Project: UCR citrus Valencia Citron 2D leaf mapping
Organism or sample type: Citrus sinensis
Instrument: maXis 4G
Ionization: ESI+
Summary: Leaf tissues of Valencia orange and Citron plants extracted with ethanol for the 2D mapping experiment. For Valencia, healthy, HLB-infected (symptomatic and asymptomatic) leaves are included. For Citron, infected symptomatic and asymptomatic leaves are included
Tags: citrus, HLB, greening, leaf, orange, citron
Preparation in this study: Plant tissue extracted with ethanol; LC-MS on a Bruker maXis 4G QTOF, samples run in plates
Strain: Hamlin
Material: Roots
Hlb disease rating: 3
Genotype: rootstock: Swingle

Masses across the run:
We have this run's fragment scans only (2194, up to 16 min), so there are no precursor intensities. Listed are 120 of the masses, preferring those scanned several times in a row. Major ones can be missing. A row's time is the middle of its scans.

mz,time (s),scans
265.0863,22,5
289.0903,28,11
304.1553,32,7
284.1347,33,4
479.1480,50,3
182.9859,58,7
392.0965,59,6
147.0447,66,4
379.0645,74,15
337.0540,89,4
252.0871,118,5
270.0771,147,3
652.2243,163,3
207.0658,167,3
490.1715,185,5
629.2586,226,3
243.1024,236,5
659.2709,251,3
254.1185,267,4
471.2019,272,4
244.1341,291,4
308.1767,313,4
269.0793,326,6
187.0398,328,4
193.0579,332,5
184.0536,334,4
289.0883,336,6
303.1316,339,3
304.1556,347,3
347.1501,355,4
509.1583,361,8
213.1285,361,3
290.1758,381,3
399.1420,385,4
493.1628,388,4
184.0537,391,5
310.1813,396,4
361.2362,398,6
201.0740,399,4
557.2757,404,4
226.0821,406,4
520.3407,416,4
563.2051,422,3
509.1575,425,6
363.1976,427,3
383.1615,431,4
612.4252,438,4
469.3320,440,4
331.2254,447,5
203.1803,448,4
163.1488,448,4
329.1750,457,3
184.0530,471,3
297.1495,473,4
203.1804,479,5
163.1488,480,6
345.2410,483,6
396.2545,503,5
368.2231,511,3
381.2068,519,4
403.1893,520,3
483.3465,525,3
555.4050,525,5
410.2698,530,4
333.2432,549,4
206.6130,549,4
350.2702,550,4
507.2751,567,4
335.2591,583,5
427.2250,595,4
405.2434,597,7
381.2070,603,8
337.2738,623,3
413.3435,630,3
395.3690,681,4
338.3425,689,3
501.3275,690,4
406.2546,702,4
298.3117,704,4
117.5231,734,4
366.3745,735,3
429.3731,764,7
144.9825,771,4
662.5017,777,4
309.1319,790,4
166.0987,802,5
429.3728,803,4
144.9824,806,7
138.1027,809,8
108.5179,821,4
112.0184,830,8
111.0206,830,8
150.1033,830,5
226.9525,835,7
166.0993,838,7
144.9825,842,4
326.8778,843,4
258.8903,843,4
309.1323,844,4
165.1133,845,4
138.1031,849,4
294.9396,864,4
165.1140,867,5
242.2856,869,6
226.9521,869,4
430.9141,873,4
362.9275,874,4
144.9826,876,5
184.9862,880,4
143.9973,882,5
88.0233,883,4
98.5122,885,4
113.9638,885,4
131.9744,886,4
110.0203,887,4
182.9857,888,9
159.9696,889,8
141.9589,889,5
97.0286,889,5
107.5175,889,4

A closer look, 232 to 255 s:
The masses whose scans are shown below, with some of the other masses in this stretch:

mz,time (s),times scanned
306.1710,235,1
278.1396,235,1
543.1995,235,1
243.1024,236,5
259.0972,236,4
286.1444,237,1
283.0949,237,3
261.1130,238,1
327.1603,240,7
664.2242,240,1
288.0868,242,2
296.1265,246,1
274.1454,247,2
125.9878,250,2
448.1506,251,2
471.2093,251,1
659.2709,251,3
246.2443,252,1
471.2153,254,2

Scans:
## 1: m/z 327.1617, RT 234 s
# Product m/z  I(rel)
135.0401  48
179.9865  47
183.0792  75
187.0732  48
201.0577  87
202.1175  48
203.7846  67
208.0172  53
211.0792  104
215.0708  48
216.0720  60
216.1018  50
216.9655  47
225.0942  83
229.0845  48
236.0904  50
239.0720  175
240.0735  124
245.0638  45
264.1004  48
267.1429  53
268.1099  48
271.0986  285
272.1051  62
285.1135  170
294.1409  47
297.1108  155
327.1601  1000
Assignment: Best ion formula, uncertain: C20H23O4+. This scan alone may not settle the call.

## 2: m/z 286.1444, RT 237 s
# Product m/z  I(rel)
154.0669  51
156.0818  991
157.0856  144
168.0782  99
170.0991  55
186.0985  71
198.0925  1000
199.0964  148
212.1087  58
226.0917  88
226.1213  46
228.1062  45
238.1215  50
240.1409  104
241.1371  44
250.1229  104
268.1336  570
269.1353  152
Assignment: Likely formula C17H19NO3 ([M+H]+, ion C17H20NO3+). Confidence 0.79.
Assigned peaks:
  154.0669: C11H8N+
  156.0818: C11H10N+
  198.0925: C13H12NO+ (C4H8O2 lost)
  212.1087: C14H14NO+ (C3H6O2 lost)
  226.1213: C15H16NO+ (C2H4O2 lost)
  238.1215: C16H16NO+ (CH4O2 lost)
  240.1409: C16H18NO+ (CH2O2 lost)
  250.1229: C17H16NO+ (2 H2O lost)
  268.1336: C17H18NO2+ (H2O lost)

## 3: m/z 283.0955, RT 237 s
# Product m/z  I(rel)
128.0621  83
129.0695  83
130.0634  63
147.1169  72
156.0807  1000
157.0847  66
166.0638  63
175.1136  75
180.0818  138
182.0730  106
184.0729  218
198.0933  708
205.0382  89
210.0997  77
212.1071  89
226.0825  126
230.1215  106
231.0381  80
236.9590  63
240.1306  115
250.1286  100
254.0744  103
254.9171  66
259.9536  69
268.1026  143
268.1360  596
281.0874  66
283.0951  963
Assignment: Best ion formula, uncertain: C15H16NaO4+. This ion alone may not settle the call. Much of the strong signal is not assigned to this ion.

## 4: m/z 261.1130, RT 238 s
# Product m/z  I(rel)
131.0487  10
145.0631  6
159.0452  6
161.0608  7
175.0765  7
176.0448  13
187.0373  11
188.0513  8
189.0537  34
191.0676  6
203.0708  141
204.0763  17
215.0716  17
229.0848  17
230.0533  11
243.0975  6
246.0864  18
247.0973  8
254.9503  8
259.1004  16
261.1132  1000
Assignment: Likely formula C15H16O4 ([M+H]+, ion C15H17O4+). Confidence 0.97.
Possible structures for C15H16O4 [M+H]+ (probability):
  Suberenol, COc1cc2oc(=O)ccc2cc1C=CC(C)(C)O (0.22)
  none of these (0.78)
Assigned peaks:
  131.0487: C9H7O+
  159.0452: C10H7O2+
  161.0608: C10H9O2+
  175.0765: C11H11O2+ (C4H6O2 lost)
  189.0537: C11H9O3+ (C4H8O lost)
  203.0708: C12H11O3+ (C3H6O lost)
  215.0716: C13H11O3+ (C2H6O lost)
  229.0848: C14H13O3+ (CH4O lost)
  247.0973: C14H15O4+ (CH2 lost)
  261.1132: C15H17O4+ precursor

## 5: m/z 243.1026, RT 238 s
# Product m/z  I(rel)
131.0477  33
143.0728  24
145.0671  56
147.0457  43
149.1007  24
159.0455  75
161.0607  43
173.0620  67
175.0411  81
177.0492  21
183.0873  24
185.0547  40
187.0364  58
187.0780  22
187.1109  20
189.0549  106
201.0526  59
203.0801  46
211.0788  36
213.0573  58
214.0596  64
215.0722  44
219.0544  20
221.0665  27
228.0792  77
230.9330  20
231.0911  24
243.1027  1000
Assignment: Appears at about the same time as scan 4, and together they fit one molecule, C15H16O4, as [M+H]+ there and [M+H-H2O]+ here. So this ion is probably C15H15O3+.

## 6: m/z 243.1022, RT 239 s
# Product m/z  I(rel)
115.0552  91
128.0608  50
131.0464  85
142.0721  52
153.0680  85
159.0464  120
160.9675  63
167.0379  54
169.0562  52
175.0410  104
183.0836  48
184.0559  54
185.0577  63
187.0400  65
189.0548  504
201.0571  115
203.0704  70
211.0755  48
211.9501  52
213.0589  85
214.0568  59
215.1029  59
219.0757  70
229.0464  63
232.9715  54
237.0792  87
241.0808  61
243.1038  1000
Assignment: Comes out with scan 4, and the two masses fit one molecule, C15H16O4, as [M+H]+ there and [M+H-H2O]+ here. That would make the ion C15H15O3+.

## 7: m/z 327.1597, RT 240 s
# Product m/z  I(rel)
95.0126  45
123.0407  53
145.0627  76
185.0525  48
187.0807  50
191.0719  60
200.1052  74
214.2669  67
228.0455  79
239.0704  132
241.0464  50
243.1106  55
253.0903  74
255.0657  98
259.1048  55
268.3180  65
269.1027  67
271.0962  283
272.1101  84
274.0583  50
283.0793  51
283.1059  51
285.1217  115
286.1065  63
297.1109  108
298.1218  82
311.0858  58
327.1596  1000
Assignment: Best ion formula, uncertain: C20H23O4+.

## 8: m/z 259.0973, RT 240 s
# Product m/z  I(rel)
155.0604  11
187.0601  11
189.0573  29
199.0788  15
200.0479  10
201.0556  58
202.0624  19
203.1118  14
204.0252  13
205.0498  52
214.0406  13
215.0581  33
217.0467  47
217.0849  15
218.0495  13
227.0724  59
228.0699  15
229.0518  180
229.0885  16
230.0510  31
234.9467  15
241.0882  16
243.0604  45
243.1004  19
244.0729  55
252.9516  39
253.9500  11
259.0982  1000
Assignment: Likely formula C15H14O4 ([M+H]+, ion C15H15O4+). Confidence 0.77. Class: Coumarins and derivatives.
Assigned peaks:
  201.0556: C12H9O3+ (C3H6O lost)
  205.0498: C11H9O4+ (C4H6 lost)
  217.0849: C13H13O3+ (C2H2O lost)
  227.0724: C14H11O3+ (CH4O lost)
  229.0518: C13H9O4+ (C2H6 lost)
  229.0885: C14H13O3+ (CH2O lost)
  241.0882: C15H13O3+ (H2O lost)
  259.0982: C15H15O4+ precursor

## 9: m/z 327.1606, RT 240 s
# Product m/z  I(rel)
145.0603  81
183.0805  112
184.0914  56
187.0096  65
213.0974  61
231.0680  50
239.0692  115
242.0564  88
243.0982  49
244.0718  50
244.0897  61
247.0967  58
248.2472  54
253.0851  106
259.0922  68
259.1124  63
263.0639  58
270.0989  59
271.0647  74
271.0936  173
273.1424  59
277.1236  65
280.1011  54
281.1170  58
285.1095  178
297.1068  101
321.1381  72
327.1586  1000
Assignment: Best ion formula, uncertain: C20H23O4+. This scan alone may not settle the call.

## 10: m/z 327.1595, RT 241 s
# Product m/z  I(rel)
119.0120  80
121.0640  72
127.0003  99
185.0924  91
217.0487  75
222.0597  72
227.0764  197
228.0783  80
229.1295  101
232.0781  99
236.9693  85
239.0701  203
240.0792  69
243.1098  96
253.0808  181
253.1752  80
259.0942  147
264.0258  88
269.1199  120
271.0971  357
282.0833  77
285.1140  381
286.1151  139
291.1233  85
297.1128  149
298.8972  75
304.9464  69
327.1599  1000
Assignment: Likely formula C20H22O4 ([M+H]+, ion C20H23O4+).

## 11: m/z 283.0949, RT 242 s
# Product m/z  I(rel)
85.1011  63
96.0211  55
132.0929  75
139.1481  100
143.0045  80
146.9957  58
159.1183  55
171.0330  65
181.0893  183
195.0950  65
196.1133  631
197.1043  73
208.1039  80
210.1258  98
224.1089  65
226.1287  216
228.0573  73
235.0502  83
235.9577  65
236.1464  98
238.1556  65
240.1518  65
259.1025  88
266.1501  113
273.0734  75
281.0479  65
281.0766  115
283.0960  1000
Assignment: Appears at about the same time as scan 4, and together they fit one molecule, C15H16O4, as [M+H]+ there and [M+Na]+ here. The ion is then C15H16NaO4+.

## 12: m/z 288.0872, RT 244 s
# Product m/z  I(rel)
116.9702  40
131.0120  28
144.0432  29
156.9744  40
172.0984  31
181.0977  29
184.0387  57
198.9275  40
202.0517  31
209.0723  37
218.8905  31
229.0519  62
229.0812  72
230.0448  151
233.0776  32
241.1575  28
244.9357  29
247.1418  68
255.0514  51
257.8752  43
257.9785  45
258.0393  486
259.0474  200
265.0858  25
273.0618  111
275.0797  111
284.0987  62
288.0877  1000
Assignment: Likely formula C15H13NO5 ([M+H]+, ion C15H14NO5+). Confidence 0.75.
Possible structures for C15H13NO5 [M+H]+ (probability):
  methyl 4,9-dimethoxyfuro[2,3-g]isoquinoline-2-carboxylate, COC(=O)c1cc2c(OC)c3cnccc3c(OC)c2o1 (0.05)
  methyl 4,9-dimethoxyfuro[3,2-g]quinoline-2-carboxylate, COC(=O)c1cc2c(OC)c3cccnc3c(OC)c2o1 (0.04)
  methyl 4,9-dimethoxyfuro[2,3-g]quinoline-2-carboxylate, COC(=O)c1cc2c(OC)c3ncccc3c(OC)c2o1 (0.03)
  none of these (0.88)
Assigned peaks:
  184.0387: C11H6NO2+
  202.0517: C11H8NO3+ (C4H6O2 lost)
  229.0519: C13H9O4+ (C2H5NO lost)
  230.0448: C12H8NO4+ (C3H6O lost)
  258.0393: C13H8NO5+ (C2H6 lost)
  288.0877: C15H14NO5+ precursor

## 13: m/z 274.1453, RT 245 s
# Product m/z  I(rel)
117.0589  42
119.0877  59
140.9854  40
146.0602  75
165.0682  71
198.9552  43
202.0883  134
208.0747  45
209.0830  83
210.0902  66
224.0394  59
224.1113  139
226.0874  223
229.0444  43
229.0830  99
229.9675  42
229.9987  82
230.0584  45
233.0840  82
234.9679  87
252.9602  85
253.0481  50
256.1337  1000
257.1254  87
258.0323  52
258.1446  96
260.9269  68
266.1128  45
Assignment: Likely formula C16H19NO3 ([M+H]+, ion C16H20NO3+). Confidence 0.82.
Assigned peaks:
  146.0602: C9H8NO+
  202.0883: C12H12NO2+ (C4H8O lost)
  208.0747: C14H10NO+
  210.0902: C14H12NO+
  226.0874: C14H12NO2+
  256.1337: C16H18NO2+ (H2O lost)

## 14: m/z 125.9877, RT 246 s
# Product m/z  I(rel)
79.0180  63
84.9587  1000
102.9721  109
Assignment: Reads as inorganic or metal-containing ion. This scan alone may not settle the call. Confidence 0.61.

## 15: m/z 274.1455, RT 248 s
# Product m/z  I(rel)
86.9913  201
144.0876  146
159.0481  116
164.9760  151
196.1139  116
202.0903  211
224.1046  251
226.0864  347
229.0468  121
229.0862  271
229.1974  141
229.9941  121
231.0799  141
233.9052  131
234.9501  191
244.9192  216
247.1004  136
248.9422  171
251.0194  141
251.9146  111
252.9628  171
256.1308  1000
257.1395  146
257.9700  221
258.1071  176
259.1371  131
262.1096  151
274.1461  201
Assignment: The ion is C16H20NO3+. This scan alone may not settle the call. Much of the strong signal is not assigned to this ion.

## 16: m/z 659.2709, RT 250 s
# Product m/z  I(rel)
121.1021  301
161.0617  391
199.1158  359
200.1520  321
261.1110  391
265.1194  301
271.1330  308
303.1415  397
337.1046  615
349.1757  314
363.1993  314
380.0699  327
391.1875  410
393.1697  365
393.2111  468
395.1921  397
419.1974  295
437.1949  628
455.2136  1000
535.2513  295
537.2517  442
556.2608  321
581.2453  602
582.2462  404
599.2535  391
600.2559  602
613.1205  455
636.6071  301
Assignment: Mass differences fit C2H4O2 to 599.2535. By mass alone: 121.1021 C9H13+. No confident formula. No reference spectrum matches.

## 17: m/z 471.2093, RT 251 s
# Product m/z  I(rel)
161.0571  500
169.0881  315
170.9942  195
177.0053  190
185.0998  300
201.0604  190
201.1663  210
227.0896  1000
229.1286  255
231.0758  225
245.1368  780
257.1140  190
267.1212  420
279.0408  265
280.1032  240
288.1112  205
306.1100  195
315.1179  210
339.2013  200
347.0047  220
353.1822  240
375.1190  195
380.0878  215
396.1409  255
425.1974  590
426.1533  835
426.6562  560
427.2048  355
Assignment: Mass differences fit C2H7N to 426.1533. No confident formula. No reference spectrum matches.

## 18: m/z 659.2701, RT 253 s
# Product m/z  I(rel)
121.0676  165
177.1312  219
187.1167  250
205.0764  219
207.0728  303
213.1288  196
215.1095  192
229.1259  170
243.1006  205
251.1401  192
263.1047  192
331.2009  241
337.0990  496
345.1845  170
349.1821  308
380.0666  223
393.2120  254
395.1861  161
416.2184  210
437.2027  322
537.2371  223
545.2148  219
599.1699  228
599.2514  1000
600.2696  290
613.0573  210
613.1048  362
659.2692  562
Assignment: Best ion formula, uncertain: C38H40N2NaO7+. This ion alone may not settle the call. Confidence 0.60.
Assigned peaks:
  205.0764: C14H9N2+
  207.0728: C8H12N2NaO3+
  213.1288: C15H17O+
  349.1821: C23H25O3+
  599.2514: C36H36N2NaO5+ (C2H4O2 lost)
  600.2696: C37H39NNaO5+ (CHNO2 lost)

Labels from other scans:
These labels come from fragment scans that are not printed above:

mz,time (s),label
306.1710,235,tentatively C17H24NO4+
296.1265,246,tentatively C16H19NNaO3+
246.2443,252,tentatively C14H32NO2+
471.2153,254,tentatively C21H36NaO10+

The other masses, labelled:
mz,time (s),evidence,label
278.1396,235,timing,probably [M+NH4]+ of the molecule that gives 261.1130 (C15H16O4)
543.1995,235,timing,probably [2M+Na]+ of the molecule that gives 261.1130 (C15H16O4)
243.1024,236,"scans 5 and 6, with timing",probably [M+H-H2O]+ of the molecule that gives 261.1130 (C15H16O4)
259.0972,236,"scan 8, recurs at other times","probably C15H14O4 [M+H]+ (perhaps background, or a peak's tail)"
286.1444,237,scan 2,probably C17H19NO3 [M+H]+
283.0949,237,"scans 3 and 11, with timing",probably [M+Na]+ of the molecule that gives 261.1130 (C15H16O4)
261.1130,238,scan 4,probably C15H16O4 [M+H]+
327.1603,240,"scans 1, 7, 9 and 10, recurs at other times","probably C20H22O4 [M+H]+ (perhaps background, or a peak's tail)"
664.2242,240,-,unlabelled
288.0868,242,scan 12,probably C15H13NO5 [M+H]+
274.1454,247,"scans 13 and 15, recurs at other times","probably C16H19NO3 [M+H]+ (perhaps background, or a peak's tail)"
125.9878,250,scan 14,probably an inorganic or metal-containing ion
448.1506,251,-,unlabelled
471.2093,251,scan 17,unlabelled
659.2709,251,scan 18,tentatively C38H40N2NaO7+

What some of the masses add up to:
- At 238 s, 5 masses probably come from one molecule, C15H16O4: 261.1130 [M+H]+, 283.0949 [M+Na]+, 278.1396 [M+NH4]+, 243.1024 [M+H-H2O]+ and 543.1995 [2M+Na]+.